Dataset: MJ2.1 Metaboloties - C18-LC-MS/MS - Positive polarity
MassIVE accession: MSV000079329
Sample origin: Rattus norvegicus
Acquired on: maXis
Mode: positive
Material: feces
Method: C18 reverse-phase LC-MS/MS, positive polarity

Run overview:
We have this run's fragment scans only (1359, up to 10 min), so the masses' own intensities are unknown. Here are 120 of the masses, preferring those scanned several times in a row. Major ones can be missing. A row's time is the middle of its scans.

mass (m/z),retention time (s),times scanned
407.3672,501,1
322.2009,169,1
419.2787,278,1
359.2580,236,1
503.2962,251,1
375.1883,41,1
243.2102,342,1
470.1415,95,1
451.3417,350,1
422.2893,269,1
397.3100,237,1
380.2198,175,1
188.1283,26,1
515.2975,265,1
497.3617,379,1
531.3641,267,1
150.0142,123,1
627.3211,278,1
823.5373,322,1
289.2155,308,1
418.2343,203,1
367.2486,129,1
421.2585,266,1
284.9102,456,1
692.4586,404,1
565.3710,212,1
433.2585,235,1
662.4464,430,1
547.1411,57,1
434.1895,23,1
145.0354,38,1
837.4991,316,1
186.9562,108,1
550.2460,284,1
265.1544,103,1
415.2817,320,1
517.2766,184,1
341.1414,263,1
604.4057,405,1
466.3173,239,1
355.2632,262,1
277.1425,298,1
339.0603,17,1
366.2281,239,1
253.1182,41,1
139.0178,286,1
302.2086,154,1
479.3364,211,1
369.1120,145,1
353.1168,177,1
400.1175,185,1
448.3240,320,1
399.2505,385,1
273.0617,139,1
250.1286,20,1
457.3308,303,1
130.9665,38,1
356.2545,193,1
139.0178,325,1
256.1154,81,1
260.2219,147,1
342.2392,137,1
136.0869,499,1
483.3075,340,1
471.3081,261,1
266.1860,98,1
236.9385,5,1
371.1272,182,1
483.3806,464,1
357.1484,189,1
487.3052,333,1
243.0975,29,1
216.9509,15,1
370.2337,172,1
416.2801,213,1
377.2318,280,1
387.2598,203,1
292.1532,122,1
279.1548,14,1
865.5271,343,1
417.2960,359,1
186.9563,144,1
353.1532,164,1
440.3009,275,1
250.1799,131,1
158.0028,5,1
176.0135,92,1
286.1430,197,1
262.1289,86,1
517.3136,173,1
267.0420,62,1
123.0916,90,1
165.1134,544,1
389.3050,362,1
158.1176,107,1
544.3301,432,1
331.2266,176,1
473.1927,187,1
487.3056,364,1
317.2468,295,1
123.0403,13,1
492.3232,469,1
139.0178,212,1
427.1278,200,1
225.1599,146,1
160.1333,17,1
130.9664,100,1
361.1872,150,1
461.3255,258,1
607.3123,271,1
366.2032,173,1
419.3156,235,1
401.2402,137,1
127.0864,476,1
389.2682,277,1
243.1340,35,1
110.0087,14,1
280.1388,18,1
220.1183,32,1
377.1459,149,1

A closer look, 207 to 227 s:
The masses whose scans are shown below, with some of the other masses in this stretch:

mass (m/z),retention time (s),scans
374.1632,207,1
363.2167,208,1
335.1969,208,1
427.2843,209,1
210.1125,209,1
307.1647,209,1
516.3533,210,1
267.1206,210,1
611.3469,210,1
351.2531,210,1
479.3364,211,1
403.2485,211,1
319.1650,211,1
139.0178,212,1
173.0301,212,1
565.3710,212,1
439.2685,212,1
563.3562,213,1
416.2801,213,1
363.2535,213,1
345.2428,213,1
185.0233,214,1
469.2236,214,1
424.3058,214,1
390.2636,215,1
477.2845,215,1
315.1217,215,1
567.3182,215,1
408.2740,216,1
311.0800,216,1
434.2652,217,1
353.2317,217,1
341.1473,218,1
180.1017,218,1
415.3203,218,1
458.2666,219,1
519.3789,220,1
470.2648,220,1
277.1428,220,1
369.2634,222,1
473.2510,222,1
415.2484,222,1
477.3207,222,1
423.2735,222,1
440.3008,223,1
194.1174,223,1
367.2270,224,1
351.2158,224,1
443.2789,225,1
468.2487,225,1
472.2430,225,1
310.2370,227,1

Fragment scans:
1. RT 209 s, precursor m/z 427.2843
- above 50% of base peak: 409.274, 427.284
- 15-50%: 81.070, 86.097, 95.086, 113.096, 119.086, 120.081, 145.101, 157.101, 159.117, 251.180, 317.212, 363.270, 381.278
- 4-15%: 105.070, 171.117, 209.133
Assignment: Level 4: C27H39O4+.

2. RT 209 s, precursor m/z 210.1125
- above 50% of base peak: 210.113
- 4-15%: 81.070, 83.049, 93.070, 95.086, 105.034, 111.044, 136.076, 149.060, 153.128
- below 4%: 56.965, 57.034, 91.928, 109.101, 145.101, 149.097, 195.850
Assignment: The ion is C11H16NO3+. Estimated probability 1.00.
Candidates for C11H15NO3 [M+H]+, with the chance of each:
- Propoxur, CNC(=O)Oc1ccccc1OC(C)C (0.36)
- C3:0 Dopamine, CCC(=O)NCCc1ccc(O)c(O)c1 (0.04)
- not listed (0.60)

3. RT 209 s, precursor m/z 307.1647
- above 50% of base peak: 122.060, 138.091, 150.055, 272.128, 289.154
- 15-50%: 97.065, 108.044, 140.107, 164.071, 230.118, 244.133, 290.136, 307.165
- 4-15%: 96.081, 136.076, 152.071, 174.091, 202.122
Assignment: The ion is C16H23N2O4+. Estimated probability 0.98.

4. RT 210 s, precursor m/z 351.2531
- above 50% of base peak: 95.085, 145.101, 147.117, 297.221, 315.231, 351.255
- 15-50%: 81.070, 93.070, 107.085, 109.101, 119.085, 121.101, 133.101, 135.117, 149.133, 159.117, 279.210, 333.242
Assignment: Likely formula C21H34O4 ([M+H]+, ion C21H35O4+). Estimated probability 0.94.
Candidates for C21H34O4 [M+H]+, with the chance of each:
- 3alpha,20alpha,21-Trihydroxy-5beta-pregnane-11-one, CC12CC(=O)C3C(CCC4CC(O)CCC43C)C1CCC2C(O)CO (0.30)
- Pregnanetriolone, CC(O)C1(O)CCC2C3CCC4CC(O)CCC4(C)C3C(=O)CC21C (0.07)
- not listed (0.63)

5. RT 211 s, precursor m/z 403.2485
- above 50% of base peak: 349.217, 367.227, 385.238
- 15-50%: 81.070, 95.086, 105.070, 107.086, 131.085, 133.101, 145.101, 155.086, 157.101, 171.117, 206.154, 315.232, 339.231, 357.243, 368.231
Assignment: The ion is C24H35O5+. Estimated probability 1.00. Likely class: Steroids and steroid derivatives.

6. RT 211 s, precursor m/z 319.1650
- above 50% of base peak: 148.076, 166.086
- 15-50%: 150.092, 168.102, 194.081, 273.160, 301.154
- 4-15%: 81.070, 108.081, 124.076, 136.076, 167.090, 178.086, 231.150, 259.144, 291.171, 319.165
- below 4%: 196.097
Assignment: Likely formula C17H22N2O4 ([M+H]+, ion C17H23N2O4+). Estimated probability 0.92.

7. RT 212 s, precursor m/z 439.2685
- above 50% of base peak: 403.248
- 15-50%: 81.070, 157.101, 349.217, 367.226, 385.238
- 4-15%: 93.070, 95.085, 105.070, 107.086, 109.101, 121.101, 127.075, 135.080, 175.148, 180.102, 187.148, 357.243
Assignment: Best ion formula, uncertain: C24H39O7+. Estimated probability 0.88.
Candidates for C24H38O7 [M+H]+, with the chance of each:
- CC(CCC(=O)O)C1CCC2C3C(CC(=O)C12C)C1(C)CCC(O)(O)CC1CC3(O)O (0.39)
- CC(CCC(=O)O)C1CCC2C3C(O)C(=O)C4CC(O)(O)CCC4(C)C3CC(O)C12C (0.10)
- CC(CCC(=O)O)C1CCC2C3C(O)CC4CC(O)(O)C(=O)CC4(C)C3CC(O)C12C (0.07)
- not listed (0.44)

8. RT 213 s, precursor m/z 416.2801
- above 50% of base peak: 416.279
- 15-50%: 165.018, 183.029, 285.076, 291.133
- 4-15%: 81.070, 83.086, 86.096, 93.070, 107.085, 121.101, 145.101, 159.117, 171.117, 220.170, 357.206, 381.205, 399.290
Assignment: The ion is C25H38NO4+. A better scan would help confirm this. Estimated probability 0.91.

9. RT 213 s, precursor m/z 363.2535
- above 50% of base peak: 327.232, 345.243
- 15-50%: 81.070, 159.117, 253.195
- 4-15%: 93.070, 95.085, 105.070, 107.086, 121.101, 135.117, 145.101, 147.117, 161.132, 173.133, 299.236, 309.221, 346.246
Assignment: Likely formula C22H34O4 ([M+H]+, ion C22H35O4+). Estimated probability 0.83. Likely class: Steroids and steroid derivatives.
Candidates, with the chance of each:
- Dinorhyocholic acid, CC(C(=O)O)C1CCC2C3C(O)C(O)C4CC(O)CCC4(C)C3CCC12C as [M+H-H2O]+ (0.12)
- CC1C(=O)OC2CC3C4CCC5CC(O)C(O)CC5(C)C4CCC3(C)C21 as [M+H]+ (0.09)
- CC(C(=O)O)C1CCC2C3CCC4CC(O)CCC4(C)C3C(=O)CC12C as [M+H]+ (0.08)
- Dinoravicholic acid, CC(C(=O)O)C1C(O)CC2C3C(O)CC4CC(O)CCC4(C)C3CCC21C as [M+H-H2O]+ (0.07)
- not listed (0.64)

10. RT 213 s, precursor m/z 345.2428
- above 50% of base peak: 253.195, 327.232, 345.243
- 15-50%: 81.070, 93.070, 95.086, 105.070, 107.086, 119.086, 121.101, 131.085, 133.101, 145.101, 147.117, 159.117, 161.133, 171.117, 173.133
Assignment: Elutes with scan 9, and the two masses fit one molecule, C22H34O4, as [M+H]+ there and [M+H-H2O]+ here. So this ion is probably C22H33O3+.

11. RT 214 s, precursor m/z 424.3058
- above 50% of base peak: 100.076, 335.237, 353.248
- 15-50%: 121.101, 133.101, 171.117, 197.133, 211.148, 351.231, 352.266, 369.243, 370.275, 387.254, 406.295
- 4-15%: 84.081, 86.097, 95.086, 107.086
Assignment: The ion is C24H42NO5+. Estimated probability 0.99. Likely class: Steroids and steroid derivatives.

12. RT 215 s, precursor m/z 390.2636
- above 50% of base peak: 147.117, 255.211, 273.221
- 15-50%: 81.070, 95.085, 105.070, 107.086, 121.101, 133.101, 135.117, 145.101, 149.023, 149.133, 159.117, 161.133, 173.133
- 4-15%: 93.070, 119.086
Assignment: The ion is C23H36NO4+. Estimated probability 0.99.

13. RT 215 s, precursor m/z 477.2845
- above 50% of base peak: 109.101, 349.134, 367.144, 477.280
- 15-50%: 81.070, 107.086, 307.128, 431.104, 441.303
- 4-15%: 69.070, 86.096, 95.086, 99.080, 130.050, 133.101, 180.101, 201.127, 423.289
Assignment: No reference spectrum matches. No formula scored well. Fragments with one fitting formula: 133.101 C10H13+, 109.101 C8H13+, 107.086 C8H11+, 86.096 C5H12N+, 81.070 C6H9+. Commonly read as 86.096 (leucine or isoleucine immonium), though other structures fit.

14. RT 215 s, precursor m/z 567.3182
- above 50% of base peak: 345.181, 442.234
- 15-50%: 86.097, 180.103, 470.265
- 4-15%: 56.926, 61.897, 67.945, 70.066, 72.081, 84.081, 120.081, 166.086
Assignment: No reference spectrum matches. Ranked ion formulas (unconfirmed): C31H43N4O6+, score 0.10. Fragments with one fitting formula: 120.081 C8H10N+, 86.097 C5H12N+, 84.081 C5H10N+, 72.081 C4H10N+, 70.066 C4H8N+. Commonly read as 86.097 (leucine or isoleucine immonium), though other structures fit.

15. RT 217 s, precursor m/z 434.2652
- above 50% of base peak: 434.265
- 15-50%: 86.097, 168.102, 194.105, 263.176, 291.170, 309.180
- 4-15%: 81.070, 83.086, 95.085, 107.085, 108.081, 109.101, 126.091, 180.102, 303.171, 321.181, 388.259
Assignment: The ion is C23H36N3O5+. Estimated probability 0.93.

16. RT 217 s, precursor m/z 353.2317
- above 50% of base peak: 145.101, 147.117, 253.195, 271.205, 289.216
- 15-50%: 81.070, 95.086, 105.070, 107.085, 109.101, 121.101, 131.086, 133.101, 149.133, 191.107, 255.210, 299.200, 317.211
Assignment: The ion is C20H33O5+. Estimated probability 0.97.

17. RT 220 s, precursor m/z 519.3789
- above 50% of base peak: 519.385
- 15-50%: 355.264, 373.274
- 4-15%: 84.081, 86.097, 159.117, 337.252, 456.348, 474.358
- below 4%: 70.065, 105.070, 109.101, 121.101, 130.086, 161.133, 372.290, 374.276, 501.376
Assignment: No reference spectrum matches. Ranked ion formulas (unconfirmed): C30H51N2O5+, score 0.74. Precursor loses CH3NO to 474.358. Fragments with one fitting formula: 159.117 C12H15+, 121.101 C9H13+, 105.070 C8H9+, 86.097 C5H12N+, 84.081 C5H10N+. Commonly read as 84.081 (lysine or pipecolate immonium), though other structures fit.

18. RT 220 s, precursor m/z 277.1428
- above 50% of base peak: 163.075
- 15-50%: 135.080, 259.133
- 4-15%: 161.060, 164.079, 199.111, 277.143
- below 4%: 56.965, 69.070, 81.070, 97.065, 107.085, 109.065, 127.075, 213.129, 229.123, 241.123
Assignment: The ion is C16H21O4+. Estimated probability 0.99.

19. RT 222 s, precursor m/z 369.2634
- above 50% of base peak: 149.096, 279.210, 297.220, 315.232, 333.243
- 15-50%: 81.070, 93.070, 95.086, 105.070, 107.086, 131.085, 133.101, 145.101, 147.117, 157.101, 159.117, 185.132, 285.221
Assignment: Likely formula C21H36O5 ([M+H]+, ion C21H37O5+). Estimated probability 0.97.
Candidates for C21H36O5 [M+H]+, with the chance of each:
- Beta-Cortol, CC12CCC(O)CC1CCC1C2C(O)CC2(C)C1CCC2(O)C(O)CO (0.17)
- CC(O)C1CC(O)C2(O)C3CCC4CC(O)CCC4(CO)C3CCC12C (0.04)
- not listed (0.79)

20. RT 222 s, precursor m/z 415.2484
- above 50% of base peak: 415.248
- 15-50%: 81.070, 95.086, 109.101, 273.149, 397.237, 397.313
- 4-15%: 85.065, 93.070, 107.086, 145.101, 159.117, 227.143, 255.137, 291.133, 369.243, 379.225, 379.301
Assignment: The ion is best explained as C25H35O5+.

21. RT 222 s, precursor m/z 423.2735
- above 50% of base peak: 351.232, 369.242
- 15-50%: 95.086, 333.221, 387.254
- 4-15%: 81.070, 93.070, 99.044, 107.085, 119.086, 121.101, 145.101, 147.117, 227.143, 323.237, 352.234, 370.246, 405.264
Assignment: Level 3: related to the [M+H]+ ion of a known compound, CC(CCC(=O)O)C1CCC2C3C(=O)C(O)C4CC(O)CCC4(C)C3CCC12C, with +O (+15.9949 Da). That gives C24H38O6 ([M+H]+). Treat the relationship as a lead only.

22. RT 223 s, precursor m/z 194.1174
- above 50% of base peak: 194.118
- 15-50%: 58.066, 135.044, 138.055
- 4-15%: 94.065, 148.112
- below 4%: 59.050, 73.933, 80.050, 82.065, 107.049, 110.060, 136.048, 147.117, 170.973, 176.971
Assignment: The ion is C11H16NO2+. Estimated probability 0.99.

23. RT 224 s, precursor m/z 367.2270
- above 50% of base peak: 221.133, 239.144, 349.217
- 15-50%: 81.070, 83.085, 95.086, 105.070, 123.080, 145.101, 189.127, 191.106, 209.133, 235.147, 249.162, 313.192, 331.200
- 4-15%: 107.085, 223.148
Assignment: Best ion formula, uncertain: C24H31O3+. Estimated probability 0.78.

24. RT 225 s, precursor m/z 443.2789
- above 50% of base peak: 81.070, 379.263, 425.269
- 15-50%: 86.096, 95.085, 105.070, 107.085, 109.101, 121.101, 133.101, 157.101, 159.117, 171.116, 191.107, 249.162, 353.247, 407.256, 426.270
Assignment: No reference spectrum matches. No formula scored well. Precursor loses H2O to 425.269, CH2O2 + H2O to 379.263. Fragments with one fitting formula: 157.101 C12H13+, 133.101 C10H13+, 109.101 C8H13+, 95.085 C7H11+, 81.070 C6H9+.

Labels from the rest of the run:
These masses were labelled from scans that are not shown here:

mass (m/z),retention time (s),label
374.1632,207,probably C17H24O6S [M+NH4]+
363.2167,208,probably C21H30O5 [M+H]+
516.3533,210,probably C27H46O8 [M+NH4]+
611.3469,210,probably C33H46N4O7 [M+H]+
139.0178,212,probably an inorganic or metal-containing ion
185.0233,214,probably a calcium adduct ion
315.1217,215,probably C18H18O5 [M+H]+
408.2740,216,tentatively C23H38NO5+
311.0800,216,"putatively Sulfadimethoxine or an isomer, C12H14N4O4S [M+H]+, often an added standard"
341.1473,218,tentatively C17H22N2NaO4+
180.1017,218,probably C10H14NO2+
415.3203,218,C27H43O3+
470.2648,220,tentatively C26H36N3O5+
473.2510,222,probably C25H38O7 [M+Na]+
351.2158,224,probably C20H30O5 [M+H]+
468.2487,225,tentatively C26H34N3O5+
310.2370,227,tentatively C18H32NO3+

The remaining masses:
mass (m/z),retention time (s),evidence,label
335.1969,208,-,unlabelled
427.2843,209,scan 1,C27H39O4+
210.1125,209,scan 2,C11H16NO3+
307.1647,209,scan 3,C16H23N2O4+
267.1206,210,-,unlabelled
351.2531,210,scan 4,probably C21H34O4 [M+H]+
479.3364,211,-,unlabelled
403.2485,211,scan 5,C24H35O5+
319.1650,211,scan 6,probably C17H22N2O4 [M+H]+
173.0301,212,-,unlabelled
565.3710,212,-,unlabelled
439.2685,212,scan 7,tentatively C24H39O7+
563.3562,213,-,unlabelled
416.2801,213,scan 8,probably C25H38NO4+
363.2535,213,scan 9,probably C22H34O4 [M+H]+
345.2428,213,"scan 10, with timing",probably [M+H-H2O]+ of the molecule that gives 363.2535 (C22H34O4)
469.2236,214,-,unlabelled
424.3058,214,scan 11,C24H42NO5+
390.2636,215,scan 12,C23H36NO4+
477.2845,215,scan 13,unlabelled
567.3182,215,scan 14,unlabelled
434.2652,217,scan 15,C23H36N3O5+
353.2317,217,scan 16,C20H33O5+
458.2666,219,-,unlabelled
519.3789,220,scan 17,unlabelled
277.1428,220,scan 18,C16H21O4+
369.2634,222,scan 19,probably C21H36O5 [M+H]+
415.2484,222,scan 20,C25H35O5+
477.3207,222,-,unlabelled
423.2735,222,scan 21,probably C24H38O6 [M+H]+
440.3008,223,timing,probably [M+NH4]+ of the molecule that gives 423.2735 (C24H38O6)
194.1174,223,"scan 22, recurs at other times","C11H16NO2+ (perhaps background, or a peak's tail)"
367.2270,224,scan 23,tentatively C24H31O3+
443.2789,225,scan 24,unlabelled
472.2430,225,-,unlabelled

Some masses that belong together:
- At 213 s, 2 masses probably come from one molecule, C22H34O4: 363.2535 [M+H]+ and 345.2428 [M+H-H2O]+.
- At 222 s, 2 masses probably come from one molecule, C24H38O6: 423.2735 [M+H]+ and 440.3008 [M+NH4]+.